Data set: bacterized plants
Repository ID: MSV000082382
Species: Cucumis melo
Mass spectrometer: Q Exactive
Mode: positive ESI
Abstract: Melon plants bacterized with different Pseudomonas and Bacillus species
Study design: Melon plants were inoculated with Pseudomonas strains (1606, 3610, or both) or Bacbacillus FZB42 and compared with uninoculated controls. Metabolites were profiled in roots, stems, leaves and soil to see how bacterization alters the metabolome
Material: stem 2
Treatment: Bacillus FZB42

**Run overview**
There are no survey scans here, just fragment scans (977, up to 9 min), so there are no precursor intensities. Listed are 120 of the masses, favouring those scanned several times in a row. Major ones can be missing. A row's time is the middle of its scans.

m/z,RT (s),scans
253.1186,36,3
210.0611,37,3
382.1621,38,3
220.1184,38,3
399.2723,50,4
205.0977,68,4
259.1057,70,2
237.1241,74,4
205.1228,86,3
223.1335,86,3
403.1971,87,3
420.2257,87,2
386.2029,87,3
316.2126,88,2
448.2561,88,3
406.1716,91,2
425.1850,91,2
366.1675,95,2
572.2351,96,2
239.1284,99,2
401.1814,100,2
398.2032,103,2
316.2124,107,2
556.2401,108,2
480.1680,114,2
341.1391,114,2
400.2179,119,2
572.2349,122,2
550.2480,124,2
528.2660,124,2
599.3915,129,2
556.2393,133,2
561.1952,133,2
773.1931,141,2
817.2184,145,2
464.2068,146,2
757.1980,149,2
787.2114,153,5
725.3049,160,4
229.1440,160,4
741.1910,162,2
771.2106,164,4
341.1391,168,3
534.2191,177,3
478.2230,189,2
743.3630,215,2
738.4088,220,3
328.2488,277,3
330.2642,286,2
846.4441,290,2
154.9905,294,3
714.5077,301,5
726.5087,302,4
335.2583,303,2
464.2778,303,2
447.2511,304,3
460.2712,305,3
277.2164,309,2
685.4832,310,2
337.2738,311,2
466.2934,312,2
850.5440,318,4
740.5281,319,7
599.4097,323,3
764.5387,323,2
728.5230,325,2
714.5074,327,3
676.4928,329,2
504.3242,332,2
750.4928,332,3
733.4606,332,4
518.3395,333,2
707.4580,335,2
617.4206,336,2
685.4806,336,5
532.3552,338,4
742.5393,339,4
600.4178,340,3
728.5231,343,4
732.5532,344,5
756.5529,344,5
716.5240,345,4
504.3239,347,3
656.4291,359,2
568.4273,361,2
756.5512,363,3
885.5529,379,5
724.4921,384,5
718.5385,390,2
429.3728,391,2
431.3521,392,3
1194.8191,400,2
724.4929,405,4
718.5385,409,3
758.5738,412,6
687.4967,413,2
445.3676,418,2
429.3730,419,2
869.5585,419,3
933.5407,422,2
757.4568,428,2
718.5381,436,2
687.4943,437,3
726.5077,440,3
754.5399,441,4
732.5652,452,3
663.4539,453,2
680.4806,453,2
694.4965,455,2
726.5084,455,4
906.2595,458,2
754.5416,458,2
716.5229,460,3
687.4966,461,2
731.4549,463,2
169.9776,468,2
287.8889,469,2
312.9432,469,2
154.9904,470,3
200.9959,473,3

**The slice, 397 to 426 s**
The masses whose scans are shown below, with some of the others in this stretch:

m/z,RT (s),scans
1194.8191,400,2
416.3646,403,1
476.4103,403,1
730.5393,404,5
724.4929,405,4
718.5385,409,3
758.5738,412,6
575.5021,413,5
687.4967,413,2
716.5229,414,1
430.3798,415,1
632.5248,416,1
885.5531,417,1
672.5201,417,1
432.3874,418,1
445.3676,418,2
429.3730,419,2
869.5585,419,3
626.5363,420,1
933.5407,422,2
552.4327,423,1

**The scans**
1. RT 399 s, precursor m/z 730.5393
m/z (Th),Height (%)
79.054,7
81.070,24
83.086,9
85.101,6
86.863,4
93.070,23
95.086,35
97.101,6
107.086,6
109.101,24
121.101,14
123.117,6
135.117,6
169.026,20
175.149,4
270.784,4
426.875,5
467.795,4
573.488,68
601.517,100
Tentative composition C40H77NO8P+. Estimated probability 0.55.
Fragment ions:
79.054 C6H7+
81.070 C6H9+
83.086 C6H11+
85.101 C6H13+
93.070 C7H9+
95.086 C7H11+
97.101 C7H13+
107.086 C8H11+
109.101 C8H13+
121.101 C9H13+
123.117 C9H15+
135.117 C10H15+
169.026 C4H10O5P+
573.488 C37H65O4+
601.517 C39H69O4+

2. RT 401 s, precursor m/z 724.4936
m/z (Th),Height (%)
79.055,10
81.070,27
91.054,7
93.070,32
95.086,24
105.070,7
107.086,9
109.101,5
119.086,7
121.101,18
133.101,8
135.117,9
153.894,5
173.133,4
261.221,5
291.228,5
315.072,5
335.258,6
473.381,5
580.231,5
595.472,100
[M+NH4]+ of C40H67O8P; probably CCC=CCC=CCC=CCCCCCCCC(=O)OCC(COP(=O)(O)OC)OC(=O)CCCCCCCC=CCC=CCC=CCC or a near isomer. Estimated probability 0.78.
Fragment ions:
79.055 C6H7+
81.070 C6H9+
91.054 C7H7+
93.070 C7H9+
95.086 C7H11+
105.070 C8H9+
107.086 C8H11+
109.101 C8H13+
119.086 C9H11+
121.101 C9H13+
133.101 C10H13+
135.117 C10H15+
173.133 C13H17+
261.221 C18H29O+
335.258 C21H35O3+

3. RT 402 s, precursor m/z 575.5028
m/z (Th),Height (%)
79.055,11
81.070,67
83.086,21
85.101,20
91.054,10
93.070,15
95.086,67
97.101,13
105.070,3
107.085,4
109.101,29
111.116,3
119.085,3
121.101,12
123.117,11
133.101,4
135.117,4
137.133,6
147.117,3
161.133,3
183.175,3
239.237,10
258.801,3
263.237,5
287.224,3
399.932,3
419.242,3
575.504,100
Ranked ion formulas (unconfirmed): C37H67O4+, score 0.71. Under C37H67O4+: assigned ions: 263.237 C18H31O+, 239.237 C16H31O+, 183.175 C12H23O+, 161.133 C12H17+, 147.117 C11H15+, 137.133 C10H17+, 135.117 C10H15+, 133.101 C10H13+, 123.117 C9H15+, 121.101 C9H13+, 119.085 C9H11+, 111.116 C8H15+, 109.101 C8H13+, 107.085 C8H11+, 105.070 C8H9+, 97.101 C7H13+, 95.086 C7H11+, 93.070 C7H9+, 91.054 C7H7+, 85.101 C6H13+, 83.086 C6H11+, 81.070 C6H9+, 79.055 C6H7+. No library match.

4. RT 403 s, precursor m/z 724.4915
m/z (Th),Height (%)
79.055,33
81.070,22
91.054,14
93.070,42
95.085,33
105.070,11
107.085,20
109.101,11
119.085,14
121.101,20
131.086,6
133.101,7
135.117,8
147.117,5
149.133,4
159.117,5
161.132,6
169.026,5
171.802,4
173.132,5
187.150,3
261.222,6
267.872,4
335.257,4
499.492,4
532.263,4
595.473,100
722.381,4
[M+NH4]+ of C40H67O8P; probably CCC=CCC=CCC=CCCCCCCCC(=O)OCC(COP(=O)(O)OC)OC(=O)CCCCCCCC=CCC=CCC=CCC or a near isomer. Estimated probability 0.80.
Fragment ions:
79.055 C6H7+
81.070 C6H9+
91.054 C7H7+
93.070 C7H9+
95.085 C7H11+
105.070 C8H9+
107.085 C8H11+
109.101 C8H13+
119.085 C9H11+
121.101 C9H13+
131.086 C10H11+
133.101 C10H13+
135.117 C10H15+
147.117 C11H15+
159.117 C12H15+
161.132 C12H17+
169.026 C4H10O5P+
173.132 C13H17+
261.222 C18H29O+
335.257 C21H35O3+

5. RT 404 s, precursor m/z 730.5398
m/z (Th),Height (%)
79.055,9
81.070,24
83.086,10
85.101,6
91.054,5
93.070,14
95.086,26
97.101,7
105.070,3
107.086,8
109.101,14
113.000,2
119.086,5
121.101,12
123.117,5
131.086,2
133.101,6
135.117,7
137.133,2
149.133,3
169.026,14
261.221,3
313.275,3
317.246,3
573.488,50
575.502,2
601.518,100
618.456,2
Tentative composition C40H77NO8P+. Estimated probability 0.55.
Fragment ions:
79.055 C6H7+
81.070 C6H9+
83.086 C6H11+
85.101 C6H13+
91.054 C7H7+
93.070 C7H9+
95.086 C7H11+
97.101 C7H13+
107.086 C8H11+
109.101 C8H13+
119.086 C9H11+
121.101 C9H13+
123.117 C9H15+
133.101 C10H13+
135.117 C10H15+
169.026 C4H10O5P+
573.488 C37H65O4+
601.518 C39H69O4+

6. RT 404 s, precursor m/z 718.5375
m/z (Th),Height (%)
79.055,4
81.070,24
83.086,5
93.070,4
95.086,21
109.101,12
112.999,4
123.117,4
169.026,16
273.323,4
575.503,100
[M+NH4]+ of C39H73O8P; a weak lead is 1-palmitoyl-2-linoleoyl-glycero-3-phosphoethanol, CCCCCC=CCC=CCCCCCCCC(=O)OC(COC(=O)CCCCCCCCCCCCCCC)COP(=O)(O)OCC or something close to it. Estimated probability 0.65. Likely class: Glycerophospholipids.
Fragment ions:
81.070 C6H9+
83.086 C6H11+
95.086 C7H11+
109.101 C8H13+
112.999 CH6O4P+
123.117 C9H15+
169.026 C4H10O5P+
575.503 C37H67O4+

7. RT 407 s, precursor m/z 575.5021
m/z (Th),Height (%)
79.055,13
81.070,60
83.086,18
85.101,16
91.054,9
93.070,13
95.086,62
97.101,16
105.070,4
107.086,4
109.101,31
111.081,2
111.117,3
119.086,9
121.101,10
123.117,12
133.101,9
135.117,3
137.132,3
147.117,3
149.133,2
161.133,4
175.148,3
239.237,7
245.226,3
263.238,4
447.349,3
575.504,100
Tentative composition C37H67O4+. The call may need more than this one scan. Estimated probability 0.71.
Fragment ions:
79.055 C6H7+
81.070 C6H9+
83.086 C6H11+
85.101 C6H13+
91.054 C7H7+
93.070 C7H9+
95.086 C7H11+
97.101 C7H13+
105.070 C8H9+
107.086 C8H11+
109.101 C8H13+
111.117 C8H15+
119.086 C9H11+
121.101 C9H13+
123.117 C9H15+
133.101 C10H13+
135.117 C10H15+
137.132 C10H17+
147.117 C11H15+
161.133 C12H17+
175.148 C13H19+
239.237 C16H31O+
245.226 C18H29+
263.238 C18H31O+
447.349 C28H47O4+
575.504 C37H67O4+ precursor

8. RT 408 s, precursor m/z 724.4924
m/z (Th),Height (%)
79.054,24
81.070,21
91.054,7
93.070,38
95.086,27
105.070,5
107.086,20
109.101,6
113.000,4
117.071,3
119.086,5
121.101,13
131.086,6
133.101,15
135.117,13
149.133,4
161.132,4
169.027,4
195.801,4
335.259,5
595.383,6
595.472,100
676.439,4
Tentative composition C40H71NO8P+. Estimated probability 0.86.
Fragment ions:
79.054 C6H7+
81.070 C6H9+
91.054 C7H7+
93.070 C7H9+
95.086 C7H11+
105.070 C8H9+
107.086 C8H11+
109.101 C8H13+
119.086 C9H11+
121.101 C9H13+
131.086 C10H11+
133.101 C10H13+
135.117 C10H15+
149.133 C11H17+
335.259 C21H35O3+

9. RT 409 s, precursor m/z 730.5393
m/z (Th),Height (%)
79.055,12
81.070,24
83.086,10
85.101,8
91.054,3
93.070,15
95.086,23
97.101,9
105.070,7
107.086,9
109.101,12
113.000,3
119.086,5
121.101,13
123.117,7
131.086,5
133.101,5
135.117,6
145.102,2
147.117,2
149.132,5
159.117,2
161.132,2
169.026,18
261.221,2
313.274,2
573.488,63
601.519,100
Tentative composition C40H77NO8P+. Estimated probability 0.55.
Fragment ions:
79.055 C6H7+
81.070 C6H9+
83.086 C6H11+
85.101 C6H13+
93.070 C7H9+
95.086 C7H11+
97.101 C7H13+
105.070 C8H9+
107.086 C8H11+
109.101 C8H13+
119.086 C9H11+
121.101 C9H13+
123.117 C9H15+
131.086 C10H11+
133.101 C10H13+
135.117 C10H15+
149.132 C11H17+
169.026 C4H10O5P+
573.488 C37H65O4+
601.519 C39H69O4+

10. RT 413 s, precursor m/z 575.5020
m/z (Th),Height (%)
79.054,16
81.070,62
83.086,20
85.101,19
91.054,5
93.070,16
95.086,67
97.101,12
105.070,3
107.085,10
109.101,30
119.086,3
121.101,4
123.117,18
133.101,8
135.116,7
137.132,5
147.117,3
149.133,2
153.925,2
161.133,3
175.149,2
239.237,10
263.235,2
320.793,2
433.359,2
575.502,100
Fragments with one fitting formula: 137.132 C10H17+, 135.116 C10H15+, 133.101 C10H13+, 123.117 C9H15+, 121.101 C9H13+, 109.101 C8H13+, 107.085 C8H11+, 97.101 C7H13+, 95.086 C7H11+, 93.070 C7H9+, 91.054 C7H7+, 85.101 C6H13+, 83.086 C6H11+, 81.070 C6H9+, 79.054 C6H7+. Ranked ion formulas (unconfirmed): C37H67O4+, score 0.50. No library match.

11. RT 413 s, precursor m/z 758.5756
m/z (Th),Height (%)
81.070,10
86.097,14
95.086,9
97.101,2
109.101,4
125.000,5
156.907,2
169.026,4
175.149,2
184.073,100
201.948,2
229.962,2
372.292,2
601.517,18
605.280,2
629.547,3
Fragments with one fitting formula: 95.086 C7H11+, 86.097 C5H12N+, 81.070 C6H9+. No formula scored well. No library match.

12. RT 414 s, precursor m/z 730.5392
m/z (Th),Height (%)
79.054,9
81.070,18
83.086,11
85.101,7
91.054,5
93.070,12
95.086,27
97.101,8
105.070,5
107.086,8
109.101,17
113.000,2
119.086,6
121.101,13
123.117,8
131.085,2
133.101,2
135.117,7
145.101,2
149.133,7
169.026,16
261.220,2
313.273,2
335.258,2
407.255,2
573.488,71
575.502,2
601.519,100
Tentative composition C40H77NO8P+. Estimated probability 0.55.
Fragment ions:
79.054 C6H7+
81.070 C6H9+
83.086 C6H11+
85.101 C6H13+
91.054 C7H7+
93.070 C7H9+
95.086 C7H11+
97.101 C7H13+
105.070 C8H9+
107.086 C8H11+
109.101 C8H13+
119.086 C9H11+
121.101 C9H13+
123.117 C9H15+
135.117 C10H15+
149.133 C11H17+
169.026 C4H10O5P+
573.488 C37H65O4+
601.519 C39H69O4+

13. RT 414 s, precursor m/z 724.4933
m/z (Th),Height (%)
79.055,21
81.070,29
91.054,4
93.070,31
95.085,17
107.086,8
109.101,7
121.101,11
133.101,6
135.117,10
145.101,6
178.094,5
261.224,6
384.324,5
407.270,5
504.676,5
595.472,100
[M+NH4]+ of C40H67O8P; probably CCC=CCC=CCC=CCCCCCCCC(=O)OCC(COP(=O)(O)OC)OC(=O)CCCCCCCC=CCC=CCC=CCC or a near isomer. Estimated probability 0.78.
Fragment ions:
79.055 C6H7+
81.070 C6H9+
91.054 C7H7+
93.070 C7H9+
95.085 C7H11+
107.086 C8H11+
109.101 C8H13+
121.101 C9H13+
133.101 C10H13+
135.117 C10H15+
145.101 C11H13+
407.270 C24H40O3P+

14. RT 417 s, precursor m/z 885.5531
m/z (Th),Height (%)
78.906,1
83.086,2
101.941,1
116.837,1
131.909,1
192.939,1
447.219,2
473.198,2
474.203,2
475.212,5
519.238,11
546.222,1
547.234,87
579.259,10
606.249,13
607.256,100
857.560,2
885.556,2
[M+H]+ of C55H72N4O6; a weak lead is Pheophytin-b, C=Cc1c(C)c2cc3nc(c4c5[nH]c(cc6nc(cc1[nH]2)C(C=O)=C6CC)c(C)c5C(=O)C4C(=O)OC)C(CCC(=O)OCC=C(C)CCCC(C)CCCC(C)CCCC(C)C)C3C or something close to it. Estimated probability 0.66. Likely class: Tetrapyrroles and derivatives.
Fragment ions:
519.238 C32H31N4O3+
547.234 C33H31N4O4+
579.259 C34H35N4O5+
606.249 C35H34N4O6+•
607.256 C35H35N4O6+
885.556 C55H73N4O6+ precursor

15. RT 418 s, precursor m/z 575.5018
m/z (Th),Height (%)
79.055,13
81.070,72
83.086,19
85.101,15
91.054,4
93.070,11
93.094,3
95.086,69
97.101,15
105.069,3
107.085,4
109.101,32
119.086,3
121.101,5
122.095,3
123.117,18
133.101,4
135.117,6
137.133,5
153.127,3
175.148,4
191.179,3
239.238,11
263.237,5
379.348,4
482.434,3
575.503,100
Fragments with one fitting formula: 137.133 C10H17+, 135.117 C10H15+, 133.101 C10H13+, 123.117 C9H15+, 121.101 C9H13+, 109.101 C8H13+, 107.085 C8H11+, 97.101 C7H13+, 95.086 C7H11+, 93.070 C7H9+, 91.054 C7H7+, 85.101 C6H13+, 83.086 C6H11+, 81.070 C6H9+, 79.055 C6H7+. Ranked ion formulas (unconfirmed): C37H67O4+, score 0.48; C35H68NaO4+, score 0.09. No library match.

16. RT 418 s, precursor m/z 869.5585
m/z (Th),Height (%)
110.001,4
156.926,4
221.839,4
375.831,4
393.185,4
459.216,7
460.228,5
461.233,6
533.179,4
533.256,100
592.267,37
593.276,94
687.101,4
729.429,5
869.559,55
Tentative composition C55H73N4O5+. Estimated probability 0.51.
Possible structures for C55H72N4O5 [M+H]+ (probability):
0.13 C=Cc1c(C)c2cc3nc(c4c5[nH]c(cc6nc(cc1[nH]2)C(C)=C6CC)c(C)c5C(=O)C4C(=O)OC)C(CCC(=O)OCC=C(C)CCC=C(C)CCCC(C)CCCC(C)C)C3C (in silico)
0.87 other
Fragment ions:
460.228 C32H30NO2+
533.256 C33H33N4O3+
592.267 C35H36N4O5+•
593.276 C35H37N4O5+
869.559 C55H73N4O5+ precursor

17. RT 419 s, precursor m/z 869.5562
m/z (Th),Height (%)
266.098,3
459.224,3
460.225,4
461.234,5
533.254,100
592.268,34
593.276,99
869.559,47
Tentative composition C55H73N4O5+. Estimated probability 0.51.
Possible structures for C55H72N4O5 [M+H]+ (probability):
0.13 C=Cc1c(C)c2cc3nc(c4c5[nH]c(cc6nc(cc1[nH]2)C(C)=C6CC)c(C)c5C(=O)C4C(=O)OC)C(CCC(=O)OCC=C(C)CCC=C(C)CCCC(C)CCCC(C)C)C3C (in silico)
0.87 other
Fragment ions:
533.254 C33H33N4O3+
592.268 C35H36N4O5+•
593.276 C35H37N4O5+
869.559 C55H73N4O5+ precursor

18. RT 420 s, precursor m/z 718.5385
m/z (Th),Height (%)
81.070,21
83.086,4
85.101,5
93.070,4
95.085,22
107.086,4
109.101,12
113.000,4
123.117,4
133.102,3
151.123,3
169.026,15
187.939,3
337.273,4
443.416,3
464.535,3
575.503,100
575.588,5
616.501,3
[M+NH4]+ of C39H73O8P; a weak lead is 1-palmitoyl-2-linoleoyl-glycero-3-phosphoethanol, CCCCCC=CCC=CCCCCCCCC(=O)OC(COC(=O)CCCCCCCCCCCCCCC)COP(=O)(O)OCC or something close to it. Estimated probability 0.64. Likely class: Glycerophospholipids.
Fragment ions:
81.070 C6H9+
83.086 C6H11+
85.101 C6H13+
93.070 C7H9+
95.085 C7H11+
109.101 C8H13+
169.026 C4H10O5P+
575.503 C37H67O4+

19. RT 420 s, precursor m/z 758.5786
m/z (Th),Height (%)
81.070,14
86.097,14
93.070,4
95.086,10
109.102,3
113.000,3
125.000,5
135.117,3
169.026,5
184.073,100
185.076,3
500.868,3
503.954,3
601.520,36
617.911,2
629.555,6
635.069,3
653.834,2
Fragments with one fitting formula: 95.086 C7H11+, 86.097 C5H12N+, 81.070 C6H9+. No formula scored well. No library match.

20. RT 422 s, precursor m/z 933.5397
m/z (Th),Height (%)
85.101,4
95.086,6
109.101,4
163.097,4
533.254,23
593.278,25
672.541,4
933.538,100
Fragments with one fitting formula: 163.097 C7H15O4+, 109.101 C8H13+, 95.086 C7H11+, 85.101 C6H13+. No formula scored well. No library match.

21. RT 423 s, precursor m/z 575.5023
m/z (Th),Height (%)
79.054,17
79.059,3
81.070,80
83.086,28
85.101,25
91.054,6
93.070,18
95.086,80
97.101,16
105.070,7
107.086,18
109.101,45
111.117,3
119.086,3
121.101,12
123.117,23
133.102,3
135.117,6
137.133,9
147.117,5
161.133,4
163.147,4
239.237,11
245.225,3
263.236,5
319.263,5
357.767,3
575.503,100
Ranked ion formulas (unconfirmed): C37H67O4+, score 0.54. Under C37H67O4+: fragment formulas: 319.263 C21H35O2+, 263.236 C18H31O+, 239.237 C16H31O+, 163.147 C12H19+, 161.133 C12H17+, 147.117 C11H15+, 137.133 C10H17+, 135.117 C10H15+, 123.117 C9H15+, 121.101 C9H13+, 119.086 C9H11+, 111.117 C8H15+, 109.101 C8H13+, 107.086 C8H11+, 105.070 C8H9+, 97.101 C7H13+, 95.086 C7H11+, 93.070 C7H9+, 91.054 C7H7+, 85.101 C6H13+, 83.086 C6H11+, 81.070 C6H9+, 79.054 C6H7+. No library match.

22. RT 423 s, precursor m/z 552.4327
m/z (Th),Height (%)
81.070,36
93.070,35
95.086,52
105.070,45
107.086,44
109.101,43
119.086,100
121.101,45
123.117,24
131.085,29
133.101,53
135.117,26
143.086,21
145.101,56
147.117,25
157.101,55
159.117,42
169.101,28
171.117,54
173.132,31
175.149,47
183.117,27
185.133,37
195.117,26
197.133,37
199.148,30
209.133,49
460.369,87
Fragments with one fitting formula: 173.132 C13H17+, 171.117 C13H15+, 169.101 C13H13+, 159.117 C12H15+, 157.101 C12H13+, 147.117 C11H15+, 145.101 C11H13+, 143.086 C11H11+, 135.117 C10H15+, 133.101 C10H13+, 131.085 C10H11+, 123.117 C9H15+, 121.101 C9H13+, 119.086 C9H11+, 109.101 C8H13+, 107.086 C8H11+, 105.070 C8H9+, 95.086 C7H11+, 93.070 C7H9+, 81.070 C6H9+. No formula scored well. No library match.

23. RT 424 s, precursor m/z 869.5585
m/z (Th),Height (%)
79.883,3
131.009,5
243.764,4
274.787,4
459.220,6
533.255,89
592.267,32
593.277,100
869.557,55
Tentative composition C55H73N4O5+. Estimated probability 0.51.
Possible structures for C55H72N4O5 [M+H]+ (probability):
0.13 C=Cc1c(C)c2cc3nc(c4c5[nH]c(cc6nc(cc1[nH]2)C(C)=C6CC)c(C)c5C(=O)C4C(=O)OC)C(CCC(=O)OCC=C(C)CCC=C(C)CCCC(C)CCCC(C)C)C3C (in silico)
0.87 other
Fragment ions:
131.009 C3H3N2O4+
533.255 C33H33N4O3+
592.267 C35H36N4O5+•
593.277 C35H37N4O5+
869.557 C55H73N4O5+ precursor

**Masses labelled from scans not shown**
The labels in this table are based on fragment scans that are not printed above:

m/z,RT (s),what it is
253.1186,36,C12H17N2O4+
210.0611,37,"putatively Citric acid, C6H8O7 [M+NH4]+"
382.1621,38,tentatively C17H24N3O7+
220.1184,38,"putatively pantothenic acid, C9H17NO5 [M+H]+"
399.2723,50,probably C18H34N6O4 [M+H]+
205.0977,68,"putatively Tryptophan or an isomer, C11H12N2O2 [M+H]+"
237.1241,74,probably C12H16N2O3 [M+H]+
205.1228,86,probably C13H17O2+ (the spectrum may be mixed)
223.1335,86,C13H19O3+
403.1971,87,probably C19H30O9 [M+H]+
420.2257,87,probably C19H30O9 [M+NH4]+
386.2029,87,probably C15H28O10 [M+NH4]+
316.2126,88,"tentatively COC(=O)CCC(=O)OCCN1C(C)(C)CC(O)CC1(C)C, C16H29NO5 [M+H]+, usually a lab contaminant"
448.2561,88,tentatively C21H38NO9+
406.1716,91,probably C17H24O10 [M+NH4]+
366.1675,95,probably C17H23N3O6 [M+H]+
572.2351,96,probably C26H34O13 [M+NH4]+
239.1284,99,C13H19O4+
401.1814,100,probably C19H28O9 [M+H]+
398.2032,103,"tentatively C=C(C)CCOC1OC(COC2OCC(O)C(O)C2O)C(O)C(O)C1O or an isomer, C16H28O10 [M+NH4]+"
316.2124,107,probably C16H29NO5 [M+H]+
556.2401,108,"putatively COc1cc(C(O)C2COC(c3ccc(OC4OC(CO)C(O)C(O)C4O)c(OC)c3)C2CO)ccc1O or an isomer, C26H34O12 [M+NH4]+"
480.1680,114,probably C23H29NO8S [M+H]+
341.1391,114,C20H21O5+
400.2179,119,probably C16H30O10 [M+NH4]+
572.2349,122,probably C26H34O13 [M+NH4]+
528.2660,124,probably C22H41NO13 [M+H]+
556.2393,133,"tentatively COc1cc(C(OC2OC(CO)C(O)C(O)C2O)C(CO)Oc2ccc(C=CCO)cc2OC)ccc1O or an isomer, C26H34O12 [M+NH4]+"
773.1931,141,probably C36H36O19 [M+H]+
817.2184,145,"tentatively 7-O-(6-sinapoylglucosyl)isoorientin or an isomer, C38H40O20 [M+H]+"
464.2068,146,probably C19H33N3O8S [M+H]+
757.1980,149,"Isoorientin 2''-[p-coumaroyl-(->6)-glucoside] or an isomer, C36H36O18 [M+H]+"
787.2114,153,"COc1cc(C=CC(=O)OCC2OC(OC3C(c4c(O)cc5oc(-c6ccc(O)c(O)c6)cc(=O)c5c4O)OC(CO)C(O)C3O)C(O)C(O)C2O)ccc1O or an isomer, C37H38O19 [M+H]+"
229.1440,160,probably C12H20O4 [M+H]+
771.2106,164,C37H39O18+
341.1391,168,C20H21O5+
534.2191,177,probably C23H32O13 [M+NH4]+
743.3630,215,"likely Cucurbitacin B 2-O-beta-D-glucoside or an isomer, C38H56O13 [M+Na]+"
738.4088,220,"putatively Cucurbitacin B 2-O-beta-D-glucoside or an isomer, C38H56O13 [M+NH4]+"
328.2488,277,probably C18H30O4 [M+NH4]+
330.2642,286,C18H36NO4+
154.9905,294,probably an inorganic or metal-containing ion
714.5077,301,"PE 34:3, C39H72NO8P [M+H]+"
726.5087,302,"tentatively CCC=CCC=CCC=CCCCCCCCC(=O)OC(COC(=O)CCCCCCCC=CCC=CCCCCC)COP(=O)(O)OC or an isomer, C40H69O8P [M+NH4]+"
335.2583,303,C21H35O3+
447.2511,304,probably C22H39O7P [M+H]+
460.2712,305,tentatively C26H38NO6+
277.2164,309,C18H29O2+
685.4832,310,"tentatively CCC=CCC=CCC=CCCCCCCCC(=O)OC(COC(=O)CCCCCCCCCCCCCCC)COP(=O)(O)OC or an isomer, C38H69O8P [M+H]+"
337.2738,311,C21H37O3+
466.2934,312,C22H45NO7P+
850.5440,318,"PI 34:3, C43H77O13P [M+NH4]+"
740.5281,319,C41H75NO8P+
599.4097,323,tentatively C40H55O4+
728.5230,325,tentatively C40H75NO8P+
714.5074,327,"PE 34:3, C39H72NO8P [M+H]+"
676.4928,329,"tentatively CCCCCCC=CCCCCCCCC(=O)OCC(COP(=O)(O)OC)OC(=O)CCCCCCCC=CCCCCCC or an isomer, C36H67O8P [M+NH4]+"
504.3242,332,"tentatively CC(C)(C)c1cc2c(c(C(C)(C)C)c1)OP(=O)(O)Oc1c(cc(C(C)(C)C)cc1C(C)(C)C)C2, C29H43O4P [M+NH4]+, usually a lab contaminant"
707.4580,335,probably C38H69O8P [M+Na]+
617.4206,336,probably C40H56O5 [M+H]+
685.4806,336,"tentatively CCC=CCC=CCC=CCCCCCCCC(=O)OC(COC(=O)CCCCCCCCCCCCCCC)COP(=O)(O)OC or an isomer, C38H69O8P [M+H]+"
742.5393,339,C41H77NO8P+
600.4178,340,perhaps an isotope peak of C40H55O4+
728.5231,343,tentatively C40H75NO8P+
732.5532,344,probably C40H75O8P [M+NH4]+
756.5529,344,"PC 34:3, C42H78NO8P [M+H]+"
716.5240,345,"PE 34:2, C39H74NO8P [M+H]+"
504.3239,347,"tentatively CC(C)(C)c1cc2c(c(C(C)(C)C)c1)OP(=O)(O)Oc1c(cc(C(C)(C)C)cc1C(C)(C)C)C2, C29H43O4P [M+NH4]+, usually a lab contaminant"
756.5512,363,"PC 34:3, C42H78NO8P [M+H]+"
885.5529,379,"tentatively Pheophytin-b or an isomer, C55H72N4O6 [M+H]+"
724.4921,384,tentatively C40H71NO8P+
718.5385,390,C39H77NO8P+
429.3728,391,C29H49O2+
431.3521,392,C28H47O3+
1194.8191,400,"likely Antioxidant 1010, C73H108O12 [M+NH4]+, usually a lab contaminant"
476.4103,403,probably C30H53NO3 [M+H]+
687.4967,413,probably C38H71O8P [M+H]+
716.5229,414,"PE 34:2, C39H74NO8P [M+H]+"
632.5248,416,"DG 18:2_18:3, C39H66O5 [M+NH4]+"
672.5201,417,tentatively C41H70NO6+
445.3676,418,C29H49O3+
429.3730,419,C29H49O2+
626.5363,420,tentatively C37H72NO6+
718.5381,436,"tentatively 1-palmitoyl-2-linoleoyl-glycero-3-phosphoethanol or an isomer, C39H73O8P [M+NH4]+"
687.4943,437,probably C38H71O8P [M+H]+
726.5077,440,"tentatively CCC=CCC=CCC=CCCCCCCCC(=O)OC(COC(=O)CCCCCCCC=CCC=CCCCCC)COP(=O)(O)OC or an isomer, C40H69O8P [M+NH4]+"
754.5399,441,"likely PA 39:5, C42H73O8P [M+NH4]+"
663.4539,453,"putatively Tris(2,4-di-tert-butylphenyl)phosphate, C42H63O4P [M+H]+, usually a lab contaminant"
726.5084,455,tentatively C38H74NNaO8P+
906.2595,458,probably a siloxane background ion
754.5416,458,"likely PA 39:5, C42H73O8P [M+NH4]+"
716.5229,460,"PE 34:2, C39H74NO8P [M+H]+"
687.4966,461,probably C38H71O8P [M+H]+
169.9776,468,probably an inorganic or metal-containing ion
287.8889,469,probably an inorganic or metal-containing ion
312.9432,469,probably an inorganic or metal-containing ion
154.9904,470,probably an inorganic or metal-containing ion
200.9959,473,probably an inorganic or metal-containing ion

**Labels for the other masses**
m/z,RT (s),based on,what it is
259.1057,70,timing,probably [M+Na]+ of the molecule that gives 237.1241 (C12H16N2O3)
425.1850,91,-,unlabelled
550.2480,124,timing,probably [M+Na]+ of the molecule that gives 528.2660 (C22H41NO13)
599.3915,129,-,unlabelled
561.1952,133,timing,probably [M+Na]+ of the molecule that gives 556.2393 (C26H34O12)
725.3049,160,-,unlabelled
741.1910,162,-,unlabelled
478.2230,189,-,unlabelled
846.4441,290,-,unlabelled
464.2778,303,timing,probably [M+NH4]+ of the molecule that gives 447.2511 (C22H39O7P)
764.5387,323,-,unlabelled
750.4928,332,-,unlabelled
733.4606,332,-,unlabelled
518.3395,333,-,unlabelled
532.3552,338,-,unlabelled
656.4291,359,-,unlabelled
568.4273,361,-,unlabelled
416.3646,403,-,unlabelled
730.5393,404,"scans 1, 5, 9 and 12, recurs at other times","tentatively C40H77NO8P+ (perhaps background, or a peak's tail)"
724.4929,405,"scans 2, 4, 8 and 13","likely CCC=CCC=CCC=CCCCCCCCC(=O)OCC(COP(=O)(O)OC)OC(=O)CCCCCCCC=CCC=CCC=CCC or an isomer, C40H67O8P [M+NH4]+"
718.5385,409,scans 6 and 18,"tentatively 1-palmitoyl-2-linoleoyl-glycero-3-phosphoethanol or an isomer, C39H73O8P [M+NH4]+"
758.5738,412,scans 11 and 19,unlabelled
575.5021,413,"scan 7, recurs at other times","tentatively C37H67O4+ (perhaps background, or a peak's tail)"
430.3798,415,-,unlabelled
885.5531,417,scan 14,"tentatively Pheophytin-b or an isomer, C55H72N4O6 [M+H]+"
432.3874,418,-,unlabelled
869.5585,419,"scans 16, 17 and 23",tentatively C55H73N4O5+
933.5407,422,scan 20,unlabelled
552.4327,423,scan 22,unlabelled
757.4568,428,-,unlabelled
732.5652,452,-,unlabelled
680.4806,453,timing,"probably [M+NH4]+ of the molecule that gives 663.4539 (putatively Tris(2,4-di-tert-butylphenyl)phosphate), usually a lab contaminant"
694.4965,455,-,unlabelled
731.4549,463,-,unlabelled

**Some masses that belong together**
- At 74 s, 2 masses probably come from one molecule, C12H16N2O3: 237.1241 [M+H]+ and 259.1057 [M+Na]+.
- At 124 s, 2 masses probably come from one molecule, C22H41NO13: 528.2660 [M+H]+ and 550.2480 [M+Na]+.
- At 133 s, 2 masses probably come from one molecule, tentatively COc1cc(C(OC2OC(CO)C(O)C(O)C2O)C(CO)Oc2ccc(C=CCO)cc2OC)ccc1O or an isomer (C26H34O12): 556.2393 [M+NH4]+ and 561.1952 [M+Na]+.
- At 304 s, 2 masses probably come from one molecule, C22H39O7P: 447.2511 [M+H]+ and 464.2778 [M+NH4]+.
- At 453 s, 2 masses probably come from one molecule, putatively Tris(2,4-di-tert-butylphenyl)phosphate (C42H63O4P), usually a lab contaminant: 663.4539 [M+H]+ and 680.4806 [M+NH4]+.